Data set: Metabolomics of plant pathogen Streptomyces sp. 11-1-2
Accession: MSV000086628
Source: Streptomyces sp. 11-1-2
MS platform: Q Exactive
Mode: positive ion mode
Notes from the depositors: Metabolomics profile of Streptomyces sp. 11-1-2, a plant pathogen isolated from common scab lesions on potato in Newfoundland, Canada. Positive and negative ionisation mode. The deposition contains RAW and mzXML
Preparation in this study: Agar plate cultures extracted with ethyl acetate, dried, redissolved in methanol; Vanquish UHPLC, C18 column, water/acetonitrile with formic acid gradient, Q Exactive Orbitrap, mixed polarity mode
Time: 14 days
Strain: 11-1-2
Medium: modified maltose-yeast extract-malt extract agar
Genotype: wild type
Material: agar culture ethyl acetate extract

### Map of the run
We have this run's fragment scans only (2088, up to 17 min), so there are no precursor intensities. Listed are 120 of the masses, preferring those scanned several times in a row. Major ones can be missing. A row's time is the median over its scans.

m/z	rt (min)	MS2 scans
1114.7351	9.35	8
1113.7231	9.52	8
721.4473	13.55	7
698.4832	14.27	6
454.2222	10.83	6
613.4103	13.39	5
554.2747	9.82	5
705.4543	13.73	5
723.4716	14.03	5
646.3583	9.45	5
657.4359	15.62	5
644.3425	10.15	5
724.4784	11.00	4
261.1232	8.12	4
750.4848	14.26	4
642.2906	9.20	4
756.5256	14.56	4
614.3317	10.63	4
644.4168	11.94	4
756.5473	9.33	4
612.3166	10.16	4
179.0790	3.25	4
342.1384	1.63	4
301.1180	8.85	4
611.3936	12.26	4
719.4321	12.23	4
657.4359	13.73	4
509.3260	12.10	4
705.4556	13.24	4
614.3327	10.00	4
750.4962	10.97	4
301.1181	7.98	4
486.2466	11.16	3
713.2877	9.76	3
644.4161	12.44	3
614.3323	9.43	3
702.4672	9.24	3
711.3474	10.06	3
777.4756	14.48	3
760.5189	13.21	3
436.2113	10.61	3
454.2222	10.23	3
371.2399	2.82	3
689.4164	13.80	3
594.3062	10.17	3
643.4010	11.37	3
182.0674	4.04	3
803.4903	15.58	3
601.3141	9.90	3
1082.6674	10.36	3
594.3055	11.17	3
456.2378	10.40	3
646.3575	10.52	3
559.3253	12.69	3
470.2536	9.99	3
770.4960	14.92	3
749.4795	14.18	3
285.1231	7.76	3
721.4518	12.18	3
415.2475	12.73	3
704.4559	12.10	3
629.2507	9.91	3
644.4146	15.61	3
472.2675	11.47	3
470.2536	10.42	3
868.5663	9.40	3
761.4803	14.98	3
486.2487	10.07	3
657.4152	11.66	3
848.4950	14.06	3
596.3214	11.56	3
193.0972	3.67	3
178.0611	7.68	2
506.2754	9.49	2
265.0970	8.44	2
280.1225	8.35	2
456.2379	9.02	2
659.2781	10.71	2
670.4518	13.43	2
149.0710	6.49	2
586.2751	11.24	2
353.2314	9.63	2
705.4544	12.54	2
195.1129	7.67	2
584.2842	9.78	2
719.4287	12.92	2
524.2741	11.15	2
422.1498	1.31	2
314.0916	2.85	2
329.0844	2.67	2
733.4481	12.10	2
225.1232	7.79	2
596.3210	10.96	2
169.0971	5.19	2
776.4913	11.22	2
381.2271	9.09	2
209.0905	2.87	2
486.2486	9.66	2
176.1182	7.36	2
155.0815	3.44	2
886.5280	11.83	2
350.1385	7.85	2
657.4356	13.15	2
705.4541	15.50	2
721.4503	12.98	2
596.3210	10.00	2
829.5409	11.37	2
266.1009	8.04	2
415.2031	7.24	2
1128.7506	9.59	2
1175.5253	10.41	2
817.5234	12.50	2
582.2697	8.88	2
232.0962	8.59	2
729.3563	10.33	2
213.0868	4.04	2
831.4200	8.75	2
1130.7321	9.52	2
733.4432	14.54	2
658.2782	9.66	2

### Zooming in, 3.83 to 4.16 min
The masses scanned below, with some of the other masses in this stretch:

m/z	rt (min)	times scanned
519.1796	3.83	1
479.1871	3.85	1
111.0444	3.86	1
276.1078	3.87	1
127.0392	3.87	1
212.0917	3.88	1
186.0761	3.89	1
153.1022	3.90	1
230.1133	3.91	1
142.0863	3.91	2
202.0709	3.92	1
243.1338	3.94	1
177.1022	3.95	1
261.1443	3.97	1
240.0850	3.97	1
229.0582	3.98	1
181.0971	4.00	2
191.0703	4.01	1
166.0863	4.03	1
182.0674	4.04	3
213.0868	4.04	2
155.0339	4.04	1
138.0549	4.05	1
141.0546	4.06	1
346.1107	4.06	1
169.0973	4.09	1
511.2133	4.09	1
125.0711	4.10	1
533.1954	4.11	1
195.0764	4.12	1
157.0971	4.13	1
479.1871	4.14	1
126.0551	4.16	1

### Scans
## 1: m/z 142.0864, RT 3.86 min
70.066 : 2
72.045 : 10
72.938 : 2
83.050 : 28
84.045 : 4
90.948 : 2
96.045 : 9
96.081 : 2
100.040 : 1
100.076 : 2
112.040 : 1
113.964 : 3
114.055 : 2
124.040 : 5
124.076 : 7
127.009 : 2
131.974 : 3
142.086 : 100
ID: The ion is C7H12NO2+.
Peak formulas, by exact mass: 70.066 = C4H8N+ (loss of C3H4O2); 72.045 = C3H6NO+ (loss of C4H6O); 83.050 = C5H7O+ (loss of C2H5NO); 84.045 = C4H6NO+ (loss of C3H6O); 96.045 = C5H6NO+ (loss of C2H6O); 96.081 = C6H10N+ (loss of CH2O2); 100.040 = C4H6NO2+ (loss of C3H6); 100.076 = C5H10NO+ (loss of C2H2O); 112.040 = C5H6NO2+ (loss of C2H6); 114.055 = C5H8NO2+ (loss of C2H4); 124.076 = C7H10NO+ (loss of H2O); 142.086 = precursor

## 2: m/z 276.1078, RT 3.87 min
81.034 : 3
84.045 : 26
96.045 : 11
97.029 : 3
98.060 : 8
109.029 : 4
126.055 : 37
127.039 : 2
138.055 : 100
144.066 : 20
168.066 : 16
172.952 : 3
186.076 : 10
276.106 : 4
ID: The ion is C11H18NO7+.
Peak formulas, by exact mass: 84.045 = C4H6NO+; 96.045 = C5H6NO+; 98.060 = C5H8NO+; 126.055 = C6H8NO2+; 138.055 = C7H8NO2+; 144.066 = C6H10NO3+; 168.066 = C8H10NO3+; 186.076 = C8H12NO4+ (loss of C3H6O3); 276.106 = precursor

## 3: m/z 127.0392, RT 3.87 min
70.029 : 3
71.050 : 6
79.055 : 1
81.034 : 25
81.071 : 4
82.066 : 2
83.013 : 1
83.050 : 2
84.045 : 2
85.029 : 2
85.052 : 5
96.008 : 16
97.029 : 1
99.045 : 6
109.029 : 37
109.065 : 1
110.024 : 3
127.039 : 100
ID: The ion is C6H7O3+.
Peak formulas, by exact mass: 71.050 = C4H7O+ (loss of C2O2); 81.034 = C5H5O+ (loss of CH2O2); 83.050 = C5H7O+ (loss of CO2); 85.029 = C4H5O2+ (loss of C2H2O); 99.045 = C5H7O2+ (loss of CO); 109.029 = C6H5O2+ (loss of H2O); 127.039 = precursor

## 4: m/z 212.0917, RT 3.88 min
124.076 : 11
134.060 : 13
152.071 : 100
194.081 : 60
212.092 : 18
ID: Likely formula C10H13NO4 ([M+H]+, ion C10H14NO4+).
Peak formulas, by exact mass: 124.076 = C7H10NO+ (loss of C3H4O3); 134.060 = C8H8NO+ (loss of C2H6O3); 152.071 = C8H10NO2+ (loss of C2H4O2); 194.081 = C10H12NO3+ (loss of H2O); 212.092 = precursor
Chance of each structure for C10H13NO4 [M+H]+: CC(=O)OCc1c(CO)cnc(C)c1O 0.08; CC(=O)OCc1cnc(C)c(O)c1CO (in silico) 0.03; none of these 0.89

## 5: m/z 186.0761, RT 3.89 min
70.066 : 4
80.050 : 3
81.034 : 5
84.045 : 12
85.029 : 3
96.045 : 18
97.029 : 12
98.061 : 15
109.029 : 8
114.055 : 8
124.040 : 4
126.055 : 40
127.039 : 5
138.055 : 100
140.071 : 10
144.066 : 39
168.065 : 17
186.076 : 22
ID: The ion is C8H12NO4+. Likely class: Organooxygen compounds.
Peak formulas, by exact mass: 81.034 = C5H5O+; 84.045 = C4H6NO+; 96.045 = C5H6NO+ (loss of C3H6O3); 97.029 = C5H5O2+ (loss of C3H7NO2); 98.061 = C5H8NO+ (loss of C3H4O3); 109.029 = C6H5O2+ (loss of C2H7NO2); 114.055 = C5H8NO2+ (loss of C3H4O2); 126.055 = C6H8NO2+ (loss of C2H4O2); 127.039 = C6H7O3+ (loss of C2H5NO); 138.055 = C7H8NO2+ (loss of CH4O2); 140.071 = C7H10NO2+ (loss of CH2O2); 144.066 = C6H10NO3+ (loss of C2H2O); 168.065 = C8H10NO3+ (loss of H2O); 186.076 = precursor

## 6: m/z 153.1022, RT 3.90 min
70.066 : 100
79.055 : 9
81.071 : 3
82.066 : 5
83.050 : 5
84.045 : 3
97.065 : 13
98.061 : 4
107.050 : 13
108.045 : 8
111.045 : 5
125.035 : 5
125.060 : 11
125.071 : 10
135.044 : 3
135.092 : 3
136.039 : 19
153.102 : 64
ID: The ion is C8H13N2O+.
Peak formulas, by exact mass: 70.066 = C4H8N+ (loss of C4H5NO); 79.055 = C6H7+ (loss of C2H6N2O); 82.066 = C5H8N+ (loss of C3H5NO); 83.050 = C5H7O+ (loss of C3H6N2); 97.065 = C6H9O+ (loss of C2H4N2); 107.050 = C7H7O+ (loss of CH6N2); 108.045 = C6H6NO+ (loss of C2H7N); 125.071 = C6H9N2O+ (loss of C2H4); 153.102 = precursor

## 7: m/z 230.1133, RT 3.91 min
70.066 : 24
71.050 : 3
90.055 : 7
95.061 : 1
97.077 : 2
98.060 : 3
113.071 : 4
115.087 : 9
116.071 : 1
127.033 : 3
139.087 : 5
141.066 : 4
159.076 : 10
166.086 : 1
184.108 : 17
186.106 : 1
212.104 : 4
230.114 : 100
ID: The ion is C9H16N3O4+.
Peak formulas, by exact mass: 70.066 = C4H8N+; 71.050 = C4H7O+; 90.055 = C3H8NO2+; 95.061 = C5H7N2+; 97.077 = C5H9N2+; 98.060 = C5H8NO+; 113.071 = C5H9N2O+; 115.087 = C5H11N2O+; 116.071 = C5H10NO2+; 139.087 = C7H11N2O+ (loss of C2H5NO3); 141.066 = C6H9N2O2+ (loss of C3H7NO2); 159.076 = C6H11N2O3+ (loss of C3H5NO); 184.108 = C8H14N3O2+ (loss of CH2O2); 212.104 = C9H14N3O3+ (loss of H2O); 230.114 = precursor

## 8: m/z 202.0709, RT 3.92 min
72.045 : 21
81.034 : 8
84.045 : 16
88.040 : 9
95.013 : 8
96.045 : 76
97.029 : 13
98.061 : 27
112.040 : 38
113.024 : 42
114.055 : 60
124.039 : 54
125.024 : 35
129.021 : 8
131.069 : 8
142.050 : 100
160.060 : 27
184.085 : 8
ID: The ion is C8H12NO5+.
Peak formulas, by exact mass: 72.045 = C3H6NO+; 81.034 = C5H5O+; 84.045 = C4H6NO+; 88.040 = C3H6NO2+; 95.013 = C5H3O2+; 96.045 = C5H6NO+; 97.029 = C5H5O2+; 98.061 = C5H8NO+; 112.040 = C5H6NO2+ (loss of C3H6O3); 113.024 = C5H5O3+ (loss of C3H7NO2); 114.055 = C5H8NO2+ (loss of C3H4O3); 124.039 = C6H6NO2+ (loss of C2H6O3); 125.024 = C6H5O3+ (loss of C2H7NO2); 142.050 = C6H8NO3+ (loss of C2H4O2); 160.060 = C6H10NO4+ (loss of C2H2O)
Chance of each structure: CC(=O)NC1C(=O)OC(CO)C(O)C1O as [M+H-H2O]+ 0.17; CC(=O)NC1=CC(O)C(CO)OC1=O as [M+H]+ 0.12; CC(=O)NC1C2OCC(O2)C2OC12O as [M+H]+ 0.05; none of these 0.66

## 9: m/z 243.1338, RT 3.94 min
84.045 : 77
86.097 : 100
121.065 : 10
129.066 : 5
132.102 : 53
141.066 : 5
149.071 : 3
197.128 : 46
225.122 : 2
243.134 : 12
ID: The ion is C11H19N2O4+.
Peak formulas, by exact mass: 84.045 = C4H6NO+; 86.097 = C5H12N+; 121.065 = C8H9O+; 129.066 = C5H9N2O2+; 132.102 = C6H14NO2+; 141.066 = C6H9N2O2+; 197.128 = C10H17N2O2+ (loss of CH2O2); 243.134 = precursor

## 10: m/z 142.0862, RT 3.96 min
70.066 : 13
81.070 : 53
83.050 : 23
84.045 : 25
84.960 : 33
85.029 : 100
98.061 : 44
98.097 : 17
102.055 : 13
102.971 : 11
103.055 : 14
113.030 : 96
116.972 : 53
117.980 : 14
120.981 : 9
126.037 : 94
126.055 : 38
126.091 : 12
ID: The ion is C7H12NO2+.

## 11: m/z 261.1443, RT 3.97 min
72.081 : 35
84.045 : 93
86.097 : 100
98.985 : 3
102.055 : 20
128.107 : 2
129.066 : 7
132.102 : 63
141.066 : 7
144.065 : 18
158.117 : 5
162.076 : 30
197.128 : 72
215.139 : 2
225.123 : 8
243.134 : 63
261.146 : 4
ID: Likely formula C11H20N2O5 ([M+H]+, ion C11H21N2O5+).
Peak formulas, by exact mass: 72.081 = C4H10N+; 84.045 = C4H6NO+; 86.097 = C5H12N+; 102.055 = C4H8NO2+; 129.066 = C5H9N2O2+; 132.102 = C6H14NO2+; 141.066 = C6H9N2O2+; 144.065 = C6H10NO3+; 158.117 = C8H16NO2+; 162.076 = C6H12NO4+ (loss of C5H9NO); 197.128 = C10H17N2O2+ (loss of CH2O2 + H2O); 225.123 = C11H17N2O3+ (loss of 2 H2O); 243.134 = C11H19N2O4+ (loss of H2O); 261.146 = precursor
Chance of each structure for C11H20N2O5 [M+H]+: glutamylisoleucine, CCC(C)C(NC(=O)C(N)CCC(=O)O)C(=O)O 0.43; Glu-Leu, CC(C)CC(NC(=O)C(N)CCC(=O)O)C(=O)O 0.03; gamma-Glu-Ile, CCC(C)C(NC(=O)CCC(N)C(=O)O)C(=O)O 0.03; none of these 0.51

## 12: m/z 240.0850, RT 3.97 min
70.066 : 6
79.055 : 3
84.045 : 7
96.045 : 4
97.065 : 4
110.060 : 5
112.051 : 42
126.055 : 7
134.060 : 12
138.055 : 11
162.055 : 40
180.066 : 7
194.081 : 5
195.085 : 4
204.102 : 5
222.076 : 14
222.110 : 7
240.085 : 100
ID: Mass differences fit CH2O2 to 194.081, C2H4O2 to 180.066. Fragments with one fitting formula: 138.055 C7H8NO2+, 126.055 C6H8NO2+, 112.051 C4H6N3O+, 110.060 C6H8NO+, 97.065 C6H9O+, 96.045 C5H6NO+, 84.045 C4H6NO+, 79.055 C6H7+, 70.066 C4H8N+. No formula scored well. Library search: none.

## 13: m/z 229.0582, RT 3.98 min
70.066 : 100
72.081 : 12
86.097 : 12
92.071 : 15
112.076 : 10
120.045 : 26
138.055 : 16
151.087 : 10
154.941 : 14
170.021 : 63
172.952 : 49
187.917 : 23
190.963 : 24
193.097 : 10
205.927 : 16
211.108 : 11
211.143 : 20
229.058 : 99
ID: Tentative composition C10H10N2NaO3+. This spectrum alone may not be enough to confirm it.

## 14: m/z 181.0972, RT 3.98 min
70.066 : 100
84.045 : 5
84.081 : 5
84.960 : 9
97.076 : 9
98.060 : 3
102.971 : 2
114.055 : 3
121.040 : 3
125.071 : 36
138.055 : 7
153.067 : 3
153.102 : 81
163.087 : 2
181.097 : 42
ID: The ion is C9H13N2O2+.
Peak formulas, by exact mass: 70.066 = C4H8N+; 84.045 = C4H6NO+ (loss of C5H7NO); 84.081 = C5H10N+ (loss of C4H3NO2); 97.076 = C5H9N2+ (loss of C4H4O2); 125.071 = C6H9N2O+ (loss of C3H4O); 138.055 = C7H8NO2+ (loss of C2H5N); 153.102 = C8H13N2O+ (loss of CO); 181.097 = precursor

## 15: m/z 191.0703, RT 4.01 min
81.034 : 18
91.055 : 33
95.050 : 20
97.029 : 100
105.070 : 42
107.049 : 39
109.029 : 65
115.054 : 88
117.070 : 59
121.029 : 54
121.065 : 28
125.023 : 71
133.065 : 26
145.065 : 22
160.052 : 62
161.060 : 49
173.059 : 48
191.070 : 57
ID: The ion is C11H11O3+.
Peak formulas, by exact mass: 81.034 = C5H5O+; 91.055 = C7H7+; 95.050 = C6H7O+ (loss of C5H4O2); 97.029 = C5H5O2+ (loss of C6H6O); 105.070 = C8H9+ (loss of C3H2O3); 107.049 = C7H7O+ (loss of C4H4O2); 109.029 = C6H5O2+ (loss of C5H6O); 115.054 = C9H7+ (loss of C2H4O3); 117.070 = C9H9+ (loss of C2H2O3); 121.029 = C7H5O2+ (loss of C4H6O); 121.065 = C8H9O+ (loss of C3H2O2); 125.023 = C6H5O3+ (loss of C5H6); 133.065 = C9H9O+ (loss of C2H2O2); 145.065 = C10H9O+ (loss of CH2O2); 160.052 = C10H8O2+•; 161.060 = C10H9O2+ (loss of CH2O); 173.059 = C11H9O2+ (loss of H2O); 191.070 = precursor

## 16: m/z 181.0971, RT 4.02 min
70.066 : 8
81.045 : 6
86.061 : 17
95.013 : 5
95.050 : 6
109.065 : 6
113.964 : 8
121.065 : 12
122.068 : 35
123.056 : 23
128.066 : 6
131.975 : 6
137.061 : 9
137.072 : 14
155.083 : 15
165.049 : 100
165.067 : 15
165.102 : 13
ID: The ion is C9H13N2O2+. A better scan would help confirm this. Some main peaks are unassigned, so the spectrum may be mixed.

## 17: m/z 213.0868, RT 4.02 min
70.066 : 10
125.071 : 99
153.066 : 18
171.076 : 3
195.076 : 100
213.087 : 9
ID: Tentatively O=C(O)CC1NC(=O)C2CCCN2C1=O or a related isomer (C9H12N2O4, [M+H]+). Likely class: Carboxylic acids and derivatives.
Peak formulas, by exact mass: 70.066 = C4H8N+; 125.071 = C6H9N2O+ (loss of C3H4O3); 153.066 = C7H9N2O2+ (loss of C2H4O2); 195.076 = C9H11N2O3+ (loss of H2O); 213.087 = precursor

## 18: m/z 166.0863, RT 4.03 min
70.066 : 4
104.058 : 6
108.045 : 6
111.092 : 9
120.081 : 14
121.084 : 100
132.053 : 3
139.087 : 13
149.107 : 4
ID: Likely formula C9H11NO2 ([M+H]+, ion C9H12NO2+). Some main peaks are unassigned, so the spectrum may be mixed.

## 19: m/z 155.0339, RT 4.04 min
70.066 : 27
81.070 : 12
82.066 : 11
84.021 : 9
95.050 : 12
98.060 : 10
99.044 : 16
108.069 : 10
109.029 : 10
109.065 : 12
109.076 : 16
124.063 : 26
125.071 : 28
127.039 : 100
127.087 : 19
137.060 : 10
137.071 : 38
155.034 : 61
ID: Mass differences fit CO to 127.039. Fragments with one fitting formula: 127.039 C6H7O3+, 109.029 C6H5O2+, 99.044 C5H7O2+, 95.050 C6H7O+. No formula scored well. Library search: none.

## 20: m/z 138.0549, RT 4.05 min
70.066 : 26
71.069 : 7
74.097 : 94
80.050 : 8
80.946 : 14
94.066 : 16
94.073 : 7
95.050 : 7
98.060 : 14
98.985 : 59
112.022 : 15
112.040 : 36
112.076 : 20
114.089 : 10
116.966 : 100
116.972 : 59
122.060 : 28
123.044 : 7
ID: The ion is C7H8NO2+. Some main peaks are unassigned, so the spectrum may be mixed.

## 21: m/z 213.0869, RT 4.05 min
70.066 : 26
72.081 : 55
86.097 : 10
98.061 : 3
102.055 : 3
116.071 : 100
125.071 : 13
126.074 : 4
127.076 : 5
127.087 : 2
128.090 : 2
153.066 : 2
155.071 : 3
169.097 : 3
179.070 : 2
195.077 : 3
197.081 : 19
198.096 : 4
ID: Likely formula C9H12N2O4 ([M+H]+, ion C9H13N2O4+).
Peak formulas, by exact mass: 70.066 = C4H8N+; 72.081 = C4H10N+; 116.071 = C5H10NO2+ (loss of C4H3NO2); 125.071 = C6H9N2O+ (loss of C3H4O3); 127.076 = C7H11O2+ (loss of C2H2N2O2)

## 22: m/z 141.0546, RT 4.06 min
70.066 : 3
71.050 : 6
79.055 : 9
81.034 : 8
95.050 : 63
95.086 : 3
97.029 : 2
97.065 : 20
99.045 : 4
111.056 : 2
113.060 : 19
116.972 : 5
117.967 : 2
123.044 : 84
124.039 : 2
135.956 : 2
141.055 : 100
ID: Likely formula C7H8O3 ([M+H]+, ion C7H9O3+).
Peak formulas, by exact mass: 71.050 = C4H7O+ (loss of C3H2O2); 79.055 = C6H7+ (loss of CH2O3); 81.034 = C5H5O+ (loss of C2H4O2); 95.050 = C6H7O+ (loss of CH2O2); 97.065 = C6H9O+ (loss of CO2); 99.045 = C5H7O2+ (loss of C2H2O); 113.060 = C6H9O2+ (loss of CO); 123.044 = C7H7O2+ (loss of H2O); 141.055 = precursor

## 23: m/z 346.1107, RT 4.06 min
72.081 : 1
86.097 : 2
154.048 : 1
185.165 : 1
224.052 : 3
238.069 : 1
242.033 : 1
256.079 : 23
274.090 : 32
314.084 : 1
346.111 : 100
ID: Likely formula C12H21NO9 ([M+Na]+, ion C12H21NNaO9+).
Peak formulas, by exact mass: 86.097 = C5H12N+; 224.052 = C8H11NNaO5+; 256.079 = C9H15NNaO6+ (loss of C3H6O3); 274.090 = C9H17NNaO7+ (loss of C3H4O2); 346.111 = precursor

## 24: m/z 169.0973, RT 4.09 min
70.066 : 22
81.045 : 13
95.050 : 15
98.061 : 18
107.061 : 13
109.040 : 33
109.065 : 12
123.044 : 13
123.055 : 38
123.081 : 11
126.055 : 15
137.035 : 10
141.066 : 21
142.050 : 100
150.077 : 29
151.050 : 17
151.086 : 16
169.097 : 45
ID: Likely formula C8H12N2O2 ([M+H]+, ion C8H13N2O2+).
Peak formulas, by exact mass: 70.066 = C4H8N+ (loss of C4H5NO2); 81.045 = C4H5N2+ (loss of C4H8O2); 95.050 = C6H7O+ (loss of C2H6N2O); 98.061 = C5H8NO+ (loss of C3H5NO); 107.061 = C6H7N2+ (loss of C2H6O2); 109.040 = C5H5N2O+ (loss of C3H8O); 109.065 = C7H9O+ (loss of CH4N2O); 123.044 = C7H7O2+ (loss of CH6N2); 123.055 = C6H7N2O+ (loss of C2H6O); 126.055 = C6H8NO2+ (loss of C2H5N); 141.066 = C6H9N2O2+ (loss of C2H4); 151.086 = C8H11N2O+ (loss of H2O); 169.097 = precursor

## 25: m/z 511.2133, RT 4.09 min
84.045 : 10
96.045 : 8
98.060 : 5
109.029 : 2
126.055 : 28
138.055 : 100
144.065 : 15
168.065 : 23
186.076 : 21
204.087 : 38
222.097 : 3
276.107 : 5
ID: The ion is C20H35N2O13+.
Peak formulas, by exact mass: 84.045 = C4H6NO+; 96.045 = C5H6NO+; 98.060 = C5H8NO+; 126.055 = C6H8NO2+; 138.055 = C7H8NO2+; 144.065 = C6H10NO3+; 168.065 = C8H10NO3+; 186.076 = C8H12NO4+; 204.087 = C8H14NO5+

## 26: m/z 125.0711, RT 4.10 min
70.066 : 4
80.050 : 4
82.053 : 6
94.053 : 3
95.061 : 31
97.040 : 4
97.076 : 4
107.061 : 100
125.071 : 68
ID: The ion is C6H9N2O+. Possibly formed in the source.
Peak formulas, by exact mass: 95.061 = C5H7N2+ (loss of CH2O); 107.061 = C6H7N2+ (loss of H2O); 125.071 = precursor

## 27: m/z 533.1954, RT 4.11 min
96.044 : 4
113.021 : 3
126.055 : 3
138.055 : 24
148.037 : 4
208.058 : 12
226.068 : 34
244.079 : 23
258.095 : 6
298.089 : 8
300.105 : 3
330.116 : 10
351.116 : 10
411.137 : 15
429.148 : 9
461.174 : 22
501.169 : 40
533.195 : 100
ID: Likely formula C20H34N2O13 ([M+Na]+, ion C20H34N2NaO13+).
Peak formulas, by exact mass: 96.044 = C5H6NO+; 113.021 = C3H6NaO3+; 126.055 = C6H8NO2+; 138.055 = C7H8NO2+; 148.037 = C6H7NNaO2+; 208.058 = C8H11NNaO4+; 226.068 = C8H13NNaO5+; 244.079 = C8H15NNaO6+; 258.095 = C9H17NNaO6+; 298.089 = C11H17NNaO7+; 330.116 = C12H21NNaO8+; 351.116 = C14H20N2NaO7+; 411.137 = C16H24N2NaO9+; 429.148 = C16H26N2NaO10+; 461.174 = C17H30N2NaO11+ (loss of C3H4O2); 501.169 = C19H30N2NaO12+ (loss of CH4O); 533.195 = precursor
Chance of each structure for C20H34N2O13 [M+Na]+: COC1OC(CO)C(OC2OC(CO)C(O)C(O)C2NC(C)=O)C(OC(C)C(=O)O)C1NC(C)=O (in silico) 0.18; none of these 0.82

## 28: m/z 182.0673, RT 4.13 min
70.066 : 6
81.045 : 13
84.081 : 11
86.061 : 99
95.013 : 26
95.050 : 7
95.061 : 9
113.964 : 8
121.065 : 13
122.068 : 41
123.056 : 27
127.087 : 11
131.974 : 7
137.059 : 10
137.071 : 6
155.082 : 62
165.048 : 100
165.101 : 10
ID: The ion is C6H8N5O2+. A better scan would help confirm this.

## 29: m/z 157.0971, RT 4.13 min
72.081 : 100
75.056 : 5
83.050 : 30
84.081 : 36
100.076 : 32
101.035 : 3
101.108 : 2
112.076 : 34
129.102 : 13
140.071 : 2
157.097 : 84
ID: The ion is C7H13N2O2+. Likely class: Carboxylic acids and derivatives.
Peak formulas, by exact mass: 72.081 = C4H10N+ (loss of C3H3NO2); 75.056 = C2H7N2O+ (loss of C5H6O); 83.050 = C5H7O+ (loss of C2H6N2O); 84.081 = C5H10N+ (loss of C2H3NO2); 100.076 = C5H10NO+ (loss of C2H3NO); 112.076 = C6H10NO+ (loss of CH3NO); 129.102 = C6H13N2O+ (loss of CO); 157.097 = precursor

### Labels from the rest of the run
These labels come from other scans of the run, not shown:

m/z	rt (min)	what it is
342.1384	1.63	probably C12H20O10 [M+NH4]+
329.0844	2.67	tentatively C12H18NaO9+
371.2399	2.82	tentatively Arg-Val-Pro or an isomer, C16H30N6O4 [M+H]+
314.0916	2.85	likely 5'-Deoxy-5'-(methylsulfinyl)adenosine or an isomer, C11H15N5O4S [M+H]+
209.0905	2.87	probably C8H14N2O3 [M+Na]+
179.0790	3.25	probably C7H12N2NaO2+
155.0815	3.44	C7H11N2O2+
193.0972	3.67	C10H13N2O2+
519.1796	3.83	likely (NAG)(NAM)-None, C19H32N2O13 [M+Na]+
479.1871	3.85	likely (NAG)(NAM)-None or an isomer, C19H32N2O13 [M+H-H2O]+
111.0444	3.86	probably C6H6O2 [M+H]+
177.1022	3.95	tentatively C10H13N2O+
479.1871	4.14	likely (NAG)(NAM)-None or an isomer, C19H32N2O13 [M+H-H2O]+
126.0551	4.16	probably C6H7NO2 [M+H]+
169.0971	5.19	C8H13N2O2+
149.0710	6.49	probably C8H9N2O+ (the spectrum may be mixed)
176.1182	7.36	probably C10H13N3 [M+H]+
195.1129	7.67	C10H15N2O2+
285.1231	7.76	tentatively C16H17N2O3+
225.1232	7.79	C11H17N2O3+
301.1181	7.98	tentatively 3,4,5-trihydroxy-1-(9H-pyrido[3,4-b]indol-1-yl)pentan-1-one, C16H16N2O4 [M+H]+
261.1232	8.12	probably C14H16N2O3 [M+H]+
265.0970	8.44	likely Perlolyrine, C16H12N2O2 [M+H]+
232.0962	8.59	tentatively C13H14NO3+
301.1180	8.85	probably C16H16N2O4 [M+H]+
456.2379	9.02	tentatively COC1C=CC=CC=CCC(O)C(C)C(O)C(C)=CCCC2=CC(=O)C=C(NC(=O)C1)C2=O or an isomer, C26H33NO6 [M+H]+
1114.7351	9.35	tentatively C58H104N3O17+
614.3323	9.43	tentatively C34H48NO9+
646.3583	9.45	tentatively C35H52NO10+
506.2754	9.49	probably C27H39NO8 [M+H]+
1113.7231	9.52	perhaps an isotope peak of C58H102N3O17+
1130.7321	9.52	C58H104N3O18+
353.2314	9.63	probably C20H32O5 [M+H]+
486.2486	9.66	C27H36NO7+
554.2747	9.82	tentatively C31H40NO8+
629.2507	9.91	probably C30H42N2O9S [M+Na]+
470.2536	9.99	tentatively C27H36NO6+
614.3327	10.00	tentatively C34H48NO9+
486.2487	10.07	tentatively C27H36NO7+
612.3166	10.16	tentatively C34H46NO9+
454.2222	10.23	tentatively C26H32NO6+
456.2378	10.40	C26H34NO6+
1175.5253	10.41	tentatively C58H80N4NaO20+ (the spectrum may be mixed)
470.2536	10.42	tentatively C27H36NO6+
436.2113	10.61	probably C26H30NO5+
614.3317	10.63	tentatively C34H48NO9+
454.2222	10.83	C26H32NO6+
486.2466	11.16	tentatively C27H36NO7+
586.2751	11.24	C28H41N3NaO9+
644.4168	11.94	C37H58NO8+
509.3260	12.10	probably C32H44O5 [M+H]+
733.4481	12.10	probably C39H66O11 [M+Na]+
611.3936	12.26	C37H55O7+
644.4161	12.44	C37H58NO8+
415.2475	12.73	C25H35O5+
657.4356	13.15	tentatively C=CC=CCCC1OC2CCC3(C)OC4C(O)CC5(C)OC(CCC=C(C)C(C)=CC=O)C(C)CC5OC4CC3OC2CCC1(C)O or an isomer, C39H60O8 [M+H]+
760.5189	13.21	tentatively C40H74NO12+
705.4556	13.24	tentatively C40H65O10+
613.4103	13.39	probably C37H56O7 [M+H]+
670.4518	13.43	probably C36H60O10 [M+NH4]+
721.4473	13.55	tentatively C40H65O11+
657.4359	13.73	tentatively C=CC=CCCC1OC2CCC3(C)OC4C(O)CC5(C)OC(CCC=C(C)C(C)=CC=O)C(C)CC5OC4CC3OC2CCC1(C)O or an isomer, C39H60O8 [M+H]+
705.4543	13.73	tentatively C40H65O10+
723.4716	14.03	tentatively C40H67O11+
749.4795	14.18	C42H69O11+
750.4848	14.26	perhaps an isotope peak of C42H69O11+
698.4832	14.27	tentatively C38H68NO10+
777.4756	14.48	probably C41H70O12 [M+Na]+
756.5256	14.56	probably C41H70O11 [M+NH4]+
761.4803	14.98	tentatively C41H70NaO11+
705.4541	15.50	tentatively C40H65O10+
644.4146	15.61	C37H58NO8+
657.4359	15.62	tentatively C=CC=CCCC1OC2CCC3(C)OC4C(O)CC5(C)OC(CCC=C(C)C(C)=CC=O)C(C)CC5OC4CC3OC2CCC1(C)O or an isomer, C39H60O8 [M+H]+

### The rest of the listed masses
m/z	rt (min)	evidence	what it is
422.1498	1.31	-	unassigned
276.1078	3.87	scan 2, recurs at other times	C11H18NO7+ (perhaps background, or a peak's tail)
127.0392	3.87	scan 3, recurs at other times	C6H7O3+ (perhaps background, or a peak's tail)
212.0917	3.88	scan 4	probably C10H13NO4 [M+H]+
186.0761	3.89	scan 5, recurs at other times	C8H12NO4+ (perhaps background, or a peak's tail)
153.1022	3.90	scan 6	C8H13N2O+
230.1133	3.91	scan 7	C9H16N3O4+
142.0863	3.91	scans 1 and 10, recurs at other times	C7H12NO2+ (perhaps background, or a peak's tail)
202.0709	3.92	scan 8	C8H12NO5+
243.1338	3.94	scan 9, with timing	probably [M+H-H2O]+ of the molecule that gives 261.1443 (C11H20N2O5)
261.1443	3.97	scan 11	probably C11H20N2O5 [M+H]+
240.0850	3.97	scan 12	unassigned
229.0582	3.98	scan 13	tentatively C10H10N2NaO3+
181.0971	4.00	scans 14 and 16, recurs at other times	C9H13N2O2+ (perhaps background, or a peak's tail)
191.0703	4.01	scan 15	C11H11O3+
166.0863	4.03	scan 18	probably C9H11NO2 [M+H]+ (the spectrum may be mixed)
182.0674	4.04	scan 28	probably C6H8N5O2+
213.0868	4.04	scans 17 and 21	tentatively O=C(O)CC1NC(=O)C2CCCN2C1=O or an isomer, C9H12N2O4 [M+H]+
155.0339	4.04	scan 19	unassigned
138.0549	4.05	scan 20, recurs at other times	probably C7H8NO2+ (the spectrum may be mixed) (perhaps background, or a peak's tail)
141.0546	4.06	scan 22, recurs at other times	probably C7H8O3 [M+H]+ (perhaps background, or a peak's tail)
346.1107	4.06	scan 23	probably C12H21NO9 [M+Na]+
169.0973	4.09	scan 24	probably C8H12N2O2 [M+H]+
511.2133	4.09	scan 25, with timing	probably [M+H]+ of the molecule that gives 533.1954 (C20H34N2O13)
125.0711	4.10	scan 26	C6H9N2O+
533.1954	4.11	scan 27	probably C20H34N2O13 [M+Na]+
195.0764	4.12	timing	probably [M+H-H2O]+ of the molecule that gives 213.0868 (tentatively O=C(O)CC1NC(=O)C2CCCN2C1=O or an isomer)
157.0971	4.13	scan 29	C7H13N2O2+
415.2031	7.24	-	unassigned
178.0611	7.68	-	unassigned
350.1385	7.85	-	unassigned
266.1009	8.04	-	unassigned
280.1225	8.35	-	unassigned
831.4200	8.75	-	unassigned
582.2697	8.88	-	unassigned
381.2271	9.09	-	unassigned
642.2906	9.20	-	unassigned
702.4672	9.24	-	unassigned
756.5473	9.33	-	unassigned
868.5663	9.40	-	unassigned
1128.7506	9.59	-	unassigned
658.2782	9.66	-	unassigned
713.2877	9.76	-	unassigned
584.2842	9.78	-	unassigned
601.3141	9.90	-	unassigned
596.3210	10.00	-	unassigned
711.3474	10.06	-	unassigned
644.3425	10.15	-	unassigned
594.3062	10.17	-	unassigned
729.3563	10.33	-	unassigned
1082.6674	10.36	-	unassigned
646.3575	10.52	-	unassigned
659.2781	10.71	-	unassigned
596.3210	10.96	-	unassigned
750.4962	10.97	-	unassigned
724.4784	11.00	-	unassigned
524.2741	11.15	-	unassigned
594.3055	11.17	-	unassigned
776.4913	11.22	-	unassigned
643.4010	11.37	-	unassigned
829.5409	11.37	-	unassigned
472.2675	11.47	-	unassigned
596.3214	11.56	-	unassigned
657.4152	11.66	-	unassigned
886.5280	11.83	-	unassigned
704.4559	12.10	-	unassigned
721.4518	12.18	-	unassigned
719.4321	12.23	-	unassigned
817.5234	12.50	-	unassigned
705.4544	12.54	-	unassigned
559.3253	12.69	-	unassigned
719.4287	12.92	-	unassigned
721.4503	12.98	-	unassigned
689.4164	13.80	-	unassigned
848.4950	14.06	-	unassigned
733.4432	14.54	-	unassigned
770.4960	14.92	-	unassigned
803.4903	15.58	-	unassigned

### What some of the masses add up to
- At 3.97 min, 2 masses probably come from one molecule, C11H20N2O5: 261.1443 [M+H]+ and 243.1338 [M+H-H2O]+.
- At 4.04 min, 2 masses probably come from one molecule, tentatively O=C(O)CC1NC(=O)C2CCCN2C1=O or an isomer (C9H12N2O4): 213.0868 [M+H]+ and 195.0764 [M+H-H2O]+.
- At 4.11 min, 2 masses probably come from one molecule, C20H34N2O13: 533.1954 [M+Na]+ and 511.2133 [M+H]+.